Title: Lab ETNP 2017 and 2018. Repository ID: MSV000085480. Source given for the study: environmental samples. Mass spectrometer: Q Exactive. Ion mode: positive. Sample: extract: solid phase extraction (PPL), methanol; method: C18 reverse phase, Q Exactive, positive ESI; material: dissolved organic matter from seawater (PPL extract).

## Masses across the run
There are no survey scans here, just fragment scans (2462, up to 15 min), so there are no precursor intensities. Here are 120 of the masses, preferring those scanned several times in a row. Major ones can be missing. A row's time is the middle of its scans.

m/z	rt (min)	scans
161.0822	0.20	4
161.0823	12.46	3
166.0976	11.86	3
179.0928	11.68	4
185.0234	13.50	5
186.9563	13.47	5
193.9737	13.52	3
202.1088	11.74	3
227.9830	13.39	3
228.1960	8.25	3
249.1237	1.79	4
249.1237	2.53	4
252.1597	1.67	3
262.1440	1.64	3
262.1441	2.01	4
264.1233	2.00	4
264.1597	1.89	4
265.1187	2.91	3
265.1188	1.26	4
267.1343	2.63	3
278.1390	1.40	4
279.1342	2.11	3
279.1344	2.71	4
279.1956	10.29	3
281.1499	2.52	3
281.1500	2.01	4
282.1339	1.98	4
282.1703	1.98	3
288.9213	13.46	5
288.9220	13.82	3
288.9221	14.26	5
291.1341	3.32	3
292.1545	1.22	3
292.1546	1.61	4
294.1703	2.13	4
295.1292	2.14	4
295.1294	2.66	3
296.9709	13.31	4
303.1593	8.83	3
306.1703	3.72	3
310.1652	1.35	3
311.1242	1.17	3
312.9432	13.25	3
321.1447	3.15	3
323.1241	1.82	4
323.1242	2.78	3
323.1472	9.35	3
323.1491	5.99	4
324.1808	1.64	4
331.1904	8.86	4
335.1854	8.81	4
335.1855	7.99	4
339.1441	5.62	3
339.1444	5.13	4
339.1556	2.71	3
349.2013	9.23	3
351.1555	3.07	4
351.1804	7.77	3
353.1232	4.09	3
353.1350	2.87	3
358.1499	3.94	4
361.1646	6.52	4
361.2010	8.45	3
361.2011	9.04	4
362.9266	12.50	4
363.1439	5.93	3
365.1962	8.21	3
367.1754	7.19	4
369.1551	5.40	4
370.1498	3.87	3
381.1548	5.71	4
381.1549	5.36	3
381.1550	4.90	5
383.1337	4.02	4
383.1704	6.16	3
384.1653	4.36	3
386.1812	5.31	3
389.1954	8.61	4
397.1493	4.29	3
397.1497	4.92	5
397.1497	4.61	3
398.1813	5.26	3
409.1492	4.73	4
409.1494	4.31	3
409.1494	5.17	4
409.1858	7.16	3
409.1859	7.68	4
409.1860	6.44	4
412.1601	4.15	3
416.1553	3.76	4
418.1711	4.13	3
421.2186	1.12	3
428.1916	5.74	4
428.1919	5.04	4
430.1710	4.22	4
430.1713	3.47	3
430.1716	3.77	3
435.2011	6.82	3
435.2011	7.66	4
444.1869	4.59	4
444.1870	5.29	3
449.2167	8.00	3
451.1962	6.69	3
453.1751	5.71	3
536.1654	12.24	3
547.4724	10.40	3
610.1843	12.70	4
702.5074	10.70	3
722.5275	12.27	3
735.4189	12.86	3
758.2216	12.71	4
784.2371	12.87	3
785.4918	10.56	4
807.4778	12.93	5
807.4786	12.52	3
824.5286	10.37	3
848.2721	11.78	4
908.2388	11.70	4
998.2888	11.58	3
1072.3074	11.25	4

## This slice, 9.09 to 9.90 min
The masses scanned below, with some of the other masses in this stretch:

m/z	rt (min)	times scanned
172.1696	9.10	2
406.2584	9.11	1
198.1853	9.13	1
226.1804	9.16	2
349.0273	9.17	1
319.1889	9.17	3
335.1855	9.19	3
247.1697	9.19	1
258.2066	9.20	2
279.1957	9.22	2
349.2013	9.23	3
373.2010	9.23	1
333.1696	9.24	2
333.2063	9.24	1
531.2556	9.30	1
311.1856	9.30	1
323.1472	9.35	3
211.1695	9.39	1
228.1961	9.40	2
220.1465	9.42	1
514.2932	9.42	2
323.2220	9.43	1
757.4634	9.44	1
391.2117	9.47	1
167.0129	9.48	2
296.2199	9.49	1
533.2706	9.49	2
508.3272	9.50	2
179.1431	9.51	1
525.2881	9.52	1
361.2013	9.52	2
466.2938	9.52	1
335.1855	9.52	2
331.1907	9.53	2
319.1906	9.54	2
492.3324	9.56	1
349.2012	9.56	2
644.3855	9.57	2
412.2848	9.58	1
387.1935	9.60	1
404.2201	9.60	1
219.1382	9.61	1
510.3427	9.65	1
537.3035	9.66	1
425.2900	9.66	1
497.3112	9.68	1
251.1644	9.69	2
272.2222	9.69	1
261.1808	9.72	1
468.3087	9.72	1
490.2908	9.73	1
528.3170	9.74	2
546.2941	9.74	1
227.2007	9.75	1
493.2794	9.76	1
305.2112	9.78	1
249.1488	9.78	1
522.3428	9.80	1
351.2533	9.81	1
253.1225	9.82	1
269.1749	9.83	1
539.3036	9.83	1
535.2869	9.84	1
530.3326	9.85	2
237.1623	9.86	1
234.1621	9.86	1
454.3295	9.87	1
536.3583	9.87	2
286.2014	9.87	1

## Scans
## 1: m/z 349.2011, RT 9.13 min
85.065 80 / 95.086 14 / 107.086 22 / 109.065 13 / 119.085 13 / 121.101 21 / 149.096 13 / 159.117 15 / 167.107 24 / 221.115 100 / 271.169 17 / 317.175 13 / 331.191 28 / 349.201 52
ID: Likely formula C20H28O5 ([M+H]+, ion C20H29O5+). Confidence 0.86.
Annotated peaks: m/z 85.065 C5H9O+; m/z 95.086 C7H11+; m/z 107.086 C8H11+; m/z 109.065 C7H9O+; m/z 119.085 C9H11+; m/z 121.101 C9H13+; m/z 149.096 C10H13O+; m/z 159.117 C12H15+ loss of C8H14O5; m/z 167.107 C10H15O2+ loss of C10H14O3; m/z 271.169 C18H23O2+ loss of C2H6O3; m/z 317.175 C19H25O4+ loss of CH4O; m/z 331.191 C20H27O4+ loss of H2O; m/z 349.201 precursor

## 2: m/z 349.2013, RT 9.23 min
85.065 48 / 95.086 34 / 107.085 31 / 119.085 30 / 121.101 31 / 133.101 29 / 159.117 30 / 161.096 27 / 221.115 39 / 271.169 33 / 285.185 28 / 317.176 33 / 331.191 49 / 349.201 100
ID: Likely formula C20H28O5 ([M+H]+, ion C20H29O5+). Confidence 0.85.
Annotated peaks: m/z 85.065 C5H9O+; m/z 95.086 C7H11+; m/z 107.085 C8H11+; m/z 119.085 C9H11+; m/z 121.101 C9H13+; m/z 133.101 C10H13+; m/z 159.117 C12H15+ loss of C8H14O5; m/z 161.096 C11H13O+ loss of C9H16O4; m/z 271.169 C18H23O2+ loss of C2H6O3; m/z 285.185 C19H25O2+ loss of CH2O2 + H2O; m/z 317.176 C19H25O4+ loss of CH4O; m/z 331.191 C20H27O4+ loss of H2O; m/z 349.201 precursor

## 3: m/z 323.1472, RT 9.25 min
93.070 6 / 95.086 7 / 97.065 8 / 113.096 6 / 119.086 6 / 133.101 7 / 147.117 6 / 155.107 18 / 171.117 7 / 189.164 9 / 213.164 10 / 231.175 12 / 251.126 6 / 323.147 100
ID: Likely formula C15H24O6 ([M+Na]+, ion C15H24NaO6+). This scan alone may not settle the call. Confidence 0.83.
Annotated peaks: m/z 93.070 C7H9+; m/z 95.086 C7H11+; m/z 97.065 C6H9O+; m/z 113.096 C7H13O+; m/z 119.086 C9H11+; m/z 133.101 C10H13+ loss of C5H11NaO6; m/z 147.117 C11H15+ loss of C4H9NaO6; m/z 155.107 C9H15O2+ loss of C6H9NaO4; m/z 171.117 C13H15+; m/z 251.126 C12H20NaO4+ loss of C3H4O2; m/z 323.147 precursor

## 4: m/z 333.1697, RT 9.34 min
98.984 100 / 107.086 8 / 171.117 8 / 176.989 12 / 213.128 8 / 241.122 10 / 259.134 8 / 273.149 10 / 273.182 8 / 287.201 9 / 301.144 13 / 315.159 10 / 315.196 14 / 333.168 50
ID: The ion is C19H25O5+. This scan alone may not settle the call. Much of the strong signal is not assigned to this ion.

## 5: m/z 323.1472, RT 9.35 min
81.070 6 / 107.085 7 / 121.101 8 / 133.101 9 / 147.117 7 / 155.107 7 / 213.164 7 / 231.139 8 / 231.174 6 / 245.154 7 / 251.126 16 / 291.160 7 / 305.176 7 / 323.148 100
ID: Likely formula C15H24O6 ([M+Na]+, ion C15H24NaO6+). Confidence 0.82.
Annotated peaks: m/z 81.070 C6H9+; m/z 107.085 C8H11+; m/z 121.101 C9H13+; m/z 133.101 C10H13+ loss of C5H11NaO6; m/z 147.117 C11H15+ loss of C4H9NaO6; m/z 155.107 C9H15O2+ loss of C6H9NaO4; m/z 231.139 C15H19O2+; m/z 251.126 C12H20NaO4+ loss of C3H4O2; m/z 323.148 precursor

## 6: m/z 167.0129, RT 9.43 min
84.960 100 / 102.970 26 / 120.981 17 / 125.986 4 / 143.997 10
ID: Likely inorganic or metal-containing ion. Confidence 0.80.

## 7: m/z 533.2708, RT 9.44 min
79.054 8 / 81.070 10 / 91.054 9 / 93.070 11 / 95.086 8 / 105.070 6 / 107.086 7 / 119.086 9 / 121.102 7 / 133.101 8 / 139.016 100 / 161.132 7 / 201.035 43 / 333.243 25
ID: Low-mass fragments fit 161.132 C12H17+, 133.101 C10H13+, 121.102 C9H13+, 119.086 C9H11+, 107.086 C8H11+, 105.070 C8H9+, 95.086 C7H11+, 93.070 C7H9+, 91.054 C7H7+, 81.070 C6H9+, 79.054 C6H7+.

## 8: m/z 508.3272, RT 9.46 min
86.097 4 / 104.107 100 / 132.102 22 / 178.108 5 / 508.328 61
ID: [M+H]+ of C28H45NO7; probably CCC=CCC=CCC=CCC=CCC=CCC(=O)OCC(O)COC(OCC[N+](C)(C)C)C(=O)[O-] or a near isomer. Confidence 0.71.
Annotated peaks: m/z 86.097 C5H12N+; m/z 104.107 C5H14NO+; m/z 132.102 C6H14NO2+; m/z 178.108 C7H16NO4+; m/z 508.328 precursor

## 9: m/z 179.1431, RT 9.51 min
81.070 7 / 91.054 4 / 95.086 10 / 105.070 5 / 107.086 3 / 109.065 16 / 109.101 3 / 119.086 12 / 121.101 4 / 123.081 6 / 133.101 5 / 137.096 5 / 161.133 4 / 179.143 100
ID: The ion is C12H19O+. Confidence 1.00.
Annotated peaks: m/z 81.070 C6H9+ loss of C6H10O; m/z 91.054 C7H7+ loss of C5H12O; m/z 95.086 C7H11+ loss of C5H8O; m/z 105.070 C8H9+ loss of C4H10O; m/z 107.086 C8H11+ loss of C4H8O; m/z 109.065 C7H9O+ loss of C5H10; m/z 109.101 C8H13+ loss of C4H6O; m/z 119.086 C9H11+ loss of C3H8O; m/z 121.101 C9H13+ loss of C3H6O; m/z 123.081 C8H11O+ loss of C4H8; m/z 133.101 C10H13+ loss of C2H6O; m/z 137.096 C9H13O+ loss of C3H6; m/z 161.133 C12H17+ loss of H2O; m/z 179.143 precursor

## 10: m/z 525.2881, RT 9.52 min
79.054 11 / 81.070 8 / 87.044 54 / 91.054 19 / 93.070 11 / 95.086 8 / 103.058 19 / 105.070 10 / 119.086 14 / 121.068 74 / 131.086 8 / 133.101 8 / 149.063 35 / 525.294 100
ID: Ranked ion formulas (unconfirmed): C28H45O7S+ 0.84. The first would be C28H44O7S as [M+H]+. If C28H45O7S+: fragment formulas: 149.063 C6H13O2S+, 133.101 C10H13+, 131.086 C10H11+, 121.068 C5H13OS+, 119.086 C9H11+, 105.070 C8H9+, 103.058 C5H11S+, 95.086 C7H11+, 93.070 C7H9+, 91.054 C7H7+, 87.044 C4H7O2+, 81.070 C6H9+, 79.054 C6H7+.

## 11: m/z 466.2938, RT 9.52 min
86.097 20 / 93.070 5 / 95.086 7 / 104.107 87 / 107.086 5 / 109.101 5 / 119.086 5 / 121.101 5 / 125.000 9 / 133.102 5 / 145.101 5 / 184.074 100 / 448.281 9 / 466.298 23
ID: Fragments are those of a lysophosphatidylcholine. Mass fits LPC 14:1, C22H44NO7P, as [M+H]+.
Annotated peaks: m/z 86.097 C5H12N+; m/z 93.070 C7H9+; m/z 95.086 C7H11+; m/z 104.107 C5H14NO+; m/z 107.086 C8H11+; m/z 109.101 C8H13+; m/z 119.086 C9H11+; m/z 121.101 C9H13+; m/z 125.000 C2H6O4P+; m/z 133.102 C10H13+; m/z 145.101 C11H13+; m/z 184.074 C5H15NO4P+; m/z 466.298 precursor

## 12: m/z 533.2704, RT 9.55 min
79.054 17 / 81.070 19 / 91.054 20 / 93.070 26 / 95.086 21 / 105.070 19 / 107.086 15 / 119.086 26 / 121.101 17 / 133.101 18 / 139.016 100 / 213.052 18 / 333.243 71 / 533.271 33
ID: Ranked ion formulas (unconfirmed): C26H46O7PS+ 0.09. Low-mass fragments fit 133.101 C10H13+, 121.101 C9H13+, 119.086 C9H11+, 107.086 C8H11+, 105.070 C8H9+, 95.086 C7H11+, 93.070 C7H9+, 91.054 C7H7+, 81.070 C6H9+, 79.054 C6H7+. Often a marker: 91.054 (benzyl or tropylium); isomers are possible.

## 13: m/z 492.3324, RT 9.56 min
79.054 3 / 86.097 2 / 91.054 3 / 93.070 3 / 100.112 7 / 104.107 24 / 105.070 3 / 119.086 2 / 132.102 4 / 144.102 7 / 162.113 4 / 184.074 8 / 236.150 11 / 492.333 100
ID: lyso-DGTS or lyso-DGTA betaine lipid; LDGTS 18:5; C28H45NO6; [M+H]+.
Annotated peaks: m/z 79.054 C6H7+; m/z 91.054 C7H7+; m/z 93.070 C7H9+; m/z 100.112 C6H14N+; m/z 105.070 C8H9+; m/z 119.086 C9H11+; m/z 132.102 C6H14NO2+; m/z 144.102 C7H14NO2+; m/z 162.113 C7H16NO3+; m/z 236.150 C10H22NO5+; m/z 492.333 precursor

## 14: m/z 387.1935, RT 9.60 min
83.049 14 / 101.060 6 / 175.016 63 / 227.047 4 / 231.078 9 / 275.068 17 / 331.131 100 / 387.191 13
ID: Best ion formula, uncertain: C21H32KO4+. This ion alone may not settle the call. Confidence 0.54.
Annotated peaks: m/z 83.049 C5H7O+; m/z 101.060 C5H9O2+; m/z 175.016 C8H8KO2+; m/z 227.047 C12H12KO2+ loss of C9H20O2; m/z 231.078 C12H16KO2+ loss of C9H16O2; m/z 275.068 C13H16KO4+ loss of C8H16; m/z 331.131 C17H24KO4+ loss of C4H8; m/z 387.191 precursor

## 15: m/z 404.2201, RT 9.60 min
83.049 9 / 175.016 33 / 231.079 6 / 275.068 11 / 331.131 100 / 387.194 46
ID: Likely metal adduct ion. Confidence 0.57.

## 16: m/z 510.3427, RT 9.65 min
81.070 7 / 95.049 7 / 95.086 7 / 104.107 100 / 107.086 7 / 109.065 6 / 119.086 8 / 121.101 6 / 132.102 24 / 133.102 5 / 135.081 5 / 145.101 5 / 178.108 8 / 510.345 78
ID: [M+H]+ of C28H47NO7; probably LDGCC 18:4, CCC=CCC=CCC=CCC=CCCCCC(=O)OCC(O)COC(OCC[N+](C)(C)C)C(=O)[O-] or a near isomer. Confidence 0.73.
Annotated peaks: m/z 81.070 C6H9+; m/z 95.049 C6H7O+; m/z 95.086 C7H11+; m/z 104.107 C5H14NO+; m/z 107.086 C8H11+; m/z 109.065 C7H9O+; m/z 119.086 C9H11+; m/z 121.101 C9H13+; m/z 132.102 C6H14NO2+; m/z 133.102 C10H13+; m/z 135.081 C9H11O+; m/z 145.101 C11H13+; m/z 178.108 C7H16NO4+; m/z 510.345 precursor

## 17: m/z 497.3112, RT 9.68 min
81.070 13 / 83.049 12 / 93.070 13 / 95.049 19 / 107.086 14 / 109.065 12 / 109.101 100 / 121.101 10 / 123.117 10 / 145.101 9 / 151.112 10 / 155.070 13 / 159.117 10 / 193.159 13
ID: Likely formula C27H44O8 ([M+H]+, ion C27H45O8+). Confidence 0.85.
Annotated peaks: m/z 81.070 C6H9+; m/z 83.049 C5H7O+; m/z 93.070 C7H9+; m/z 95.049 C6H7O+; m/z 107.086 C8H11+; m/z 109.065 C7H9O+; m/z 109.101 C8H13+; m/z 121.101 C9H13+; m/z 123.117 C9H15+; m/z 145.101 C11H13+; m/z 151.112 C10H15O+; m/z 155.070 C8H11O3+; m/z 159.117 C12H15+; m/z 193.159 C13H21O+

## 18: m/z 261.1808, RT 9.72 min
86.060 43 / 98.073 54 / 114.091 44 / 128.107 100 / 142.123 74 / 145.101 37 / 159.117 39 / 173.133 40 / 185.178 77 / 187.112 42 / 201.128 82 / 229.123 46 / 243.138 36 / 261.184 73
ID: Low-mass fragments fit 142.123 C8H16NO+, 128.107 C7H14NO+, 114.091 C6H12NO+, 86.060 C4H8NO+.

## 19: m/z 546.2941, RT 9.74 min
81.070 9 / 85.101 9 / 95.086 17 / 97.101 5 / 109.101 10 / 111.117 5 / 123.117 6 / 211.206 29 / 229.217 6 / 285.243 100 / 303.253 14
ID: A weak lead: SQMG 14:0, C23H44O11S, [M+NH4]+. Confidence 0.67.
Annotated peaks: m/z 81.070 C6H9+; m/z 85.101 C6H13+; m/z 95.086 C7H11+; m/z 97.101 C7H13+; m/z 109.101 C8H13+; m/z 111.117 C8H15+; m/z 123.117 C9H15+; m/z 211.206 C14H27O+; m/z 229.217 C14H29O2+; m/z 285.243 C17H33O3+; m/z 303.253 C17H35O4+

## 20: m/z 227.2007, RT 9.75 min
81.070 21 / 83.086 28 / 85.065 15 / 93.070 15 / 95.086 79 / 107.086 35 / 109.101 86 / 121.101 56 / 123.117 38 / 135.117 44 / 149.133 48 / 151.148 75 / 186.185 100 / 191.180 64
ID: Likely formula C14H26O2 ([M+H]+, ion C14H27O2+). Confidence 0.98.
Annotated peaks: m/z 81.070 C6H9+ loss of C8H18O2; m/z 83.086 C6H11+ loss of C8H16O2; m/z 85.065 C5H9O+ loss of C9H18O; m/z 93.070 C7H9+; m/z 95.086 C7H11+ loss of C7H16O2; m/z 107.086 C8H11+; m/z 109.101 C8H13+ loss of C6H14O2; m/z 121.101 C9H13+; m/z 123.117 C9H15+ loss of C5H12O2; m/z 149.133 C11H17+; m/z 151.148 C11H19+ loss of C3H8O2; m/z 191.180 C14H23+ loss of 2 H2O

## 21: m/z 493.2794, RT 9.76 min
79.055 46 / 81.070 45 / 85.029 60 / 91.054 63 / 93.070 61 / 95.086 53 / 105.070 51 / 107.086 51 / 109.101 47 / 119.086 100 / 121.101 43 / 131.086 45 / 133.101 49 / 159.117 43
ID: The ion is C27H41O8+. Confidence 0.97.
Annotated peaks: m/z 79.055 C6H7+; m/z 81.070 C6H9+; m/z 85.029 C4H5O2+; m/z 91.054 C7H7+; m/z 93.070 C7H9+; m/z 95.086 C7H11+; m/z 105.070 C8H9+; m/z 107.086 C8H11+; m/z 109.101 C8H13+; m/z 119.086 C9H11+; m/z 121.101 C9H13+; m/z 131.086 C10H11+; m/z 133.101 C10H13+; m/z 159.117 C12H15+

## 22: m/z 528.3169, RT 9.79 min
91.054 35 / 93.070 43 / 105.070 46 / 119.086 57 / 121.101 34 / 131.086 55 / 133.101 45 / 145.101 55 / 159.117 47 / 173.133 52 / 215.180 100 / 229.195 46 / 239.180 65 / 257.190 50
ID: Best ion formula, uncertain: C27H46NO9+. Confidence 0.60.
Annotated peaks: m/z 91.054 C7H7+; m/z 93.070 C7H9+; m/z 105.070 C8H9+; m/z 119.086 C9H11+; m/z 121.101 C9H13+; m/z 131.086 C10H11+; m/z 133.101 C10H13+; m/z 145.101 C11H13+; m/z 159.117 C12H15+; m/z 173.133 C13H17+; m/z 215.180 C16H23+; m/z 229.195 C17H25+; m/z 239.180 C18H23+; m/z 257.190 C18H25O+

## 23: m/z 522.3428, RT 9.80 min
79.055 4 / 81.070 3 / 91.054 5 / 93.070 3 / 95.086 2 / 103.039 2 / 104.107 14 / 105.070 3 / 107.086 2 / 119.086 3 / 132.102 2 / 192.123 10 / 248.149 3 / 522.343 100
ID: Likely formula C29H47NO7 ([M+H]+, ion C29H48NO7+). Confidence 0.75.
Annotated peaks: m/z 79.055 C6H7+; m/z 81.070 C6H9+; m/z 91.054 C7H7+; m/z 93.070 C7H9+; m/z 95.086 C7H11+; m/z 103.039 C4H7O3+; m/z 104.107 C5H14NO+; m/z 105.070 C8H9+; m/z 107.086 C8H11+; m/z 119.086 C9H11+; m/z 132.102 C6H14NO2+; m/z 192.123 C8H18NO4+; m/z 248.149 C11H22NO5+; m/z 522.343 precursor

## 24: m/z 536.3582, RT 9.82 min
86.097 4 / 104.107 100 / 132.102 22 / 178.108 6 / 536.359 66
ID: [M+H]+ of C30H49NO7; probably LDGCC 20:5, CCC=CCC=CCC=CCC=CCC=CCCCC(=O)OCC(O)COC(OCC[N+](C)(C)C)C(=O)[O-] or a near isomer. This scan alone may not settle the call. Confidence 0.73.
Annotated peaks: m/z 86.097 C5H12N+; m/z 104.107 C5H14NO+; m/z 132.102 C6H14NO2+; m/z 178.108 C7H16NO4+; m/z 536.359 precursor

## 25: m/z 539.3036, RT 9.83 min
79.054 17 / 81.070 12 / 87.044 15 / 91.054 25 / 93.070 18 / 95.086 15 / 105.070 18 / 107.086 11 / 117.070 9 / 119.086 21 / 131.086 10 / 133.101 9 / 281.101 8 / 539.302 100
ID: Low-mass fragments fit 133.101 C10H13+, 131.086 C10H11+, 119.086 C9H11+, 117.070 C9H9+, 107.086 C8H11+, 105.070 C8H9+, 95.086 C7H11+, 93.070 C7H9+, 91.054 C7H7+, 87.044 C4H7O2+, 81.070 C6H9+, 79.054 C6H7+. Often a marker: 91.054 (benzyl or tropylium); isomers are possible.

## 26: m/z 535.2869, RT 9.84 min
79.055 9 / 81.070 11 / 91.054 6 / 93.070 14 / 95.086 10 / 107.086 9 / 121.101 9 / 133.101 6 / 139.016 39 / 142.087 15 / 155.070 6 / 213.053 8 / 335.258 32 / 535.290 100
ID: Likely formula C27H44O9 ([M+Na]+, ion C27H44NaO9+). This ion alone may not settle the call. Confidence 0.73.
Annotated peaks: m/z 79.055 C6H7+; m/z 81.070 C6H9+; m/z 91.054 C7H7+; m/z 93.070 C7H9+; m/z 95.086 C7H11+; m/z 107.086 C8H11+; m/z 121.101 C9H13+; m/z 133.101 C10H13+; m/z 155.070 C8H11O3+; m/z 213.053 C11H10NaO3+; m/z 335.258 C21H35O3+; m/z 535.290 precursor

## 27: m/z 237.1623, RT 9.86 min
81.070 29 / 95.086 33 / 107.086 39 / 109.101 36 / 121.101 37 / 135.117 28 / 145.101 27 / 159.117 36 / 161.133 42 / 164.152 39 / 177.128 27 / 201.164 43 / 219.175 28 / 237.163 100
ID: Low-mass fragments fit 161.133 C12H17+, 159.117 C12H15+, 145.101 C11H13+, 135.117 C10H15+, 121.101 C9H13+, 109.101 C8H13+, 107.086 C8H11+, 95.086 C7H11+, 81.070 C6H9+.

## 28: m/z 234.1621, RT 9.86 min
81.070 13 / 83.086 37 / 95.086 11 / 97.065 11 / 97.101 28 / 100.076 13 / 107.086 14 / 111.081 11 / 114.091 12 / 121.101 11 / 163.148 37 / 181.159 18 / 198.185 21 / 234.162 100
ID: Best ion formula, uncertain: C12H25ClNO+. Confidence 0.79.
Annotated peaks: m/z 81.070 C6H9+; m/z 83.086 C6H11+ loss of C6H14ClNO; m/z 95.086 C7H11+; m/z 97.065 C6H9O+; m/z 97.101 C7H13+ loss of C5H12ClNO; m/z 100.076 C5H10NO+ loss of C7H15Cl; m/z 107.086 C8H11+; m/z 111.081 C7H11O+; m/z 114.091 C6H12NO+ loss of C6H13Cl; m/z 121.101 C9H13+; m/z 198.185 C12H24NO+ loss of HCl; m/z 234.162 precursor

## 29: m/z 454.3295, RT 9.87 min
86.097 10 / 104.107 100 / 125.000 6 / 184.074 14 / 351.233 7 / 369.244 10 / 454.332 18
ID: Probably LPC O-14:0, C22H48NO6P, as [M+H]+. Confidence 0.77.
Annotated peaks: m/z 86.097 C5H12N+; m/z 104.107 C5H14NO+; m/z 125.000 C2H6O4P+; m/z 184.074 C5H15NO4P+; m/z 454.332 precursor

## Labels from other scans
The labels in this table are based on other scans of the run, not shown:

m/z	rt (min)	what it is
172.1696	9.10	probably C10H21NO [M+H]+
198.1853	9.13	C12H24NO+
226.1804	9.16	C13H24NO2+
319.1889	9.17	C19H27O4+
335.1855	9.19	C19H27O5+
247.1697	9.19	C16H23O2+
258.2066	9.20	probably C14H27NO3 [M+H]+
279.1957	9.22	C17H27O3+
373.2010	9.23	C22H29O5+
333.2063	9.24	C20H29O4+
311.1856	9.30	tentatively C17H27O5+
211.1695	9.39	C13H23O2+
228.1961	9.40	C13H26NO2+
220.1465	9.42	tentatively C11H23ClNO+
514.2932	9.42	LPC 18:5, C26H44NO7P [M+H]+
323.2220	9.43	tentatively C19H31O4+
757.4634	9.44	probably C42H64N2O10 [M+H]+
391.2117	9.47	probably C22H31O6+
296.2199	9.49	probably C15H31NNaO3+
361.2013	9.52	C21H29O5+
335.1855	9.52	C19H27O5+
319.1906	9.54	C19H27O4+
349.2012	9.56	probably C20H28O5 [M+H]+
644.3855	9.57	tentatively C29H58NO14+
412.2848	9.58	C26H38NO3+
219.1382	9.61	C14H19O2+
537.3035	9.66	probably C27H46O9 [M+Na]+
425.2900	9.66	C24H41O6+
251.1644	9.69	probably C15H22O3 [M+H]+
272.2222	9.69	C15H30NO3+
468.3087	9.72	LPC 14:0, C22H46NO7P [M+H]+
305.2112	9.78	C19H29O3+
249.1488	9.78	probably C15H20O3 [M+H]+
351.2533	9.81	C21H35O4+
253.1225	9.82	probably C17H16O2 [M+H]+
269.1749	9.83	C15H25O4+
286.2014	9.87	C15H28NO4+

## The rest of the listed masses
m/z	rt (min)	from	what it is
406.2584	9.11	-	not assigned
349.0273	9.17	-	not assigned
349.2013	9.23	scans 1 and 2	probably C20H28O5 [M+H]+
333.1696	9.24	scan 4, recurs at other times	probably C19H25O5+ (the spectrum may be mixed) (perhaps background, or a peak's tail)
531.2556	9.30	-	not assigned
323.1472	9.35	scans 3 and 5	probably C15H24O6 [M+Na]+
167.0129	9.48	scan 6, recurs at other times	probably an inorganic or metal-containing ion (perhaps background, or a peak's tail)
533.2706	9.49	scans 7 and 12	not assigned
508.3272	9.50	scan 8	likely CCC=CCC=CCC=CCC=CCC=CCC(=O)OCC(O)COC(OCC[N+](C)(C)C)C(=O)[O-] or an isomer, C28H45NO7 [M+H]+
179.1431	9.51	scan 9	C12H19O+
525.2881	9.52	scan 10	not assigned
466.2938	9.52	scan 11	LPC 14:1, C22H44NO7P [M+H]+
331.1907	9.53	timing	probably [M+H-H2O]+ of the molecule that gives 349.2012 (C20H28O5)
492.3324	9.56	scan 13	LDGTS 18:5, C28H45NO6 [M+H]+
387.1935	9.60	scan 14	tentatively C21H32KO4+
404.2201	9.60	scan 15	probably a metal adduct ion
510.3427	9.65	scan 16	likely LDGCC 18:4 or an isomer, C28H47NO7 [M+H]+
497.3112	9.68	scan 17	probably C27H44O8 [M+H]+
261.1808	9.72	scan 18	not assigned
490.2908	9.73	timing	probably [M+Na]+ of the molecule that gives 468.3087 (LPC 14:0)
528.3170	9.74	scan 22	tentatively C27H46NO9+
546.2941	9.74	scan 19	tentatively SQMG 14:0, C23H44O11S [M+NH4]+
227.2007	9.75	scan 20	probably C14H26O2 [M+H]+
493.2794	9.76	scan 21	C27H41O8+
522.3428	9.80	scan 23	probably C29H47NO7 [M+H]+
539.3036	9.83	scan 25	not assigned
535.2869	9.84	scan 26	probably C27H44O9 [M+Na]+
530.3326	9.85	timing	probably [M+NH4]+ of the molecule that gives 535.2869 (C27H44O9)
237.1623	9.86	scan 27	not assigned
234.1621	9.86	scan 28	tentatively C12H25ClNO+
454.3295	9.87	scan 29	likely LPC O-14:0, C22H48NO6P [M+H]+
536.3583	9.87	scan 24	likely LDGCC 20:5 or an isomer, C30H49NO7 [M+H]+

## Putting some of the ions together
- At 9.56 min, 2 masses probably come from one molecule, C20H28O5: 349.2012 [M+H]+ and 331.1907 [M+H-H2O]+.
- At 9.72 min, 2 masses probably come from one molecule, LPC 14:0 (C22H46NO7P): 468.3087 [M+H]+ and 490.2908 [M+Na]+.
- At 9.84 min, 2 masses probably come from one molecule, C27H44O9: 535.2869 [M+Na]+ and 530.3326 [M+NH4]+.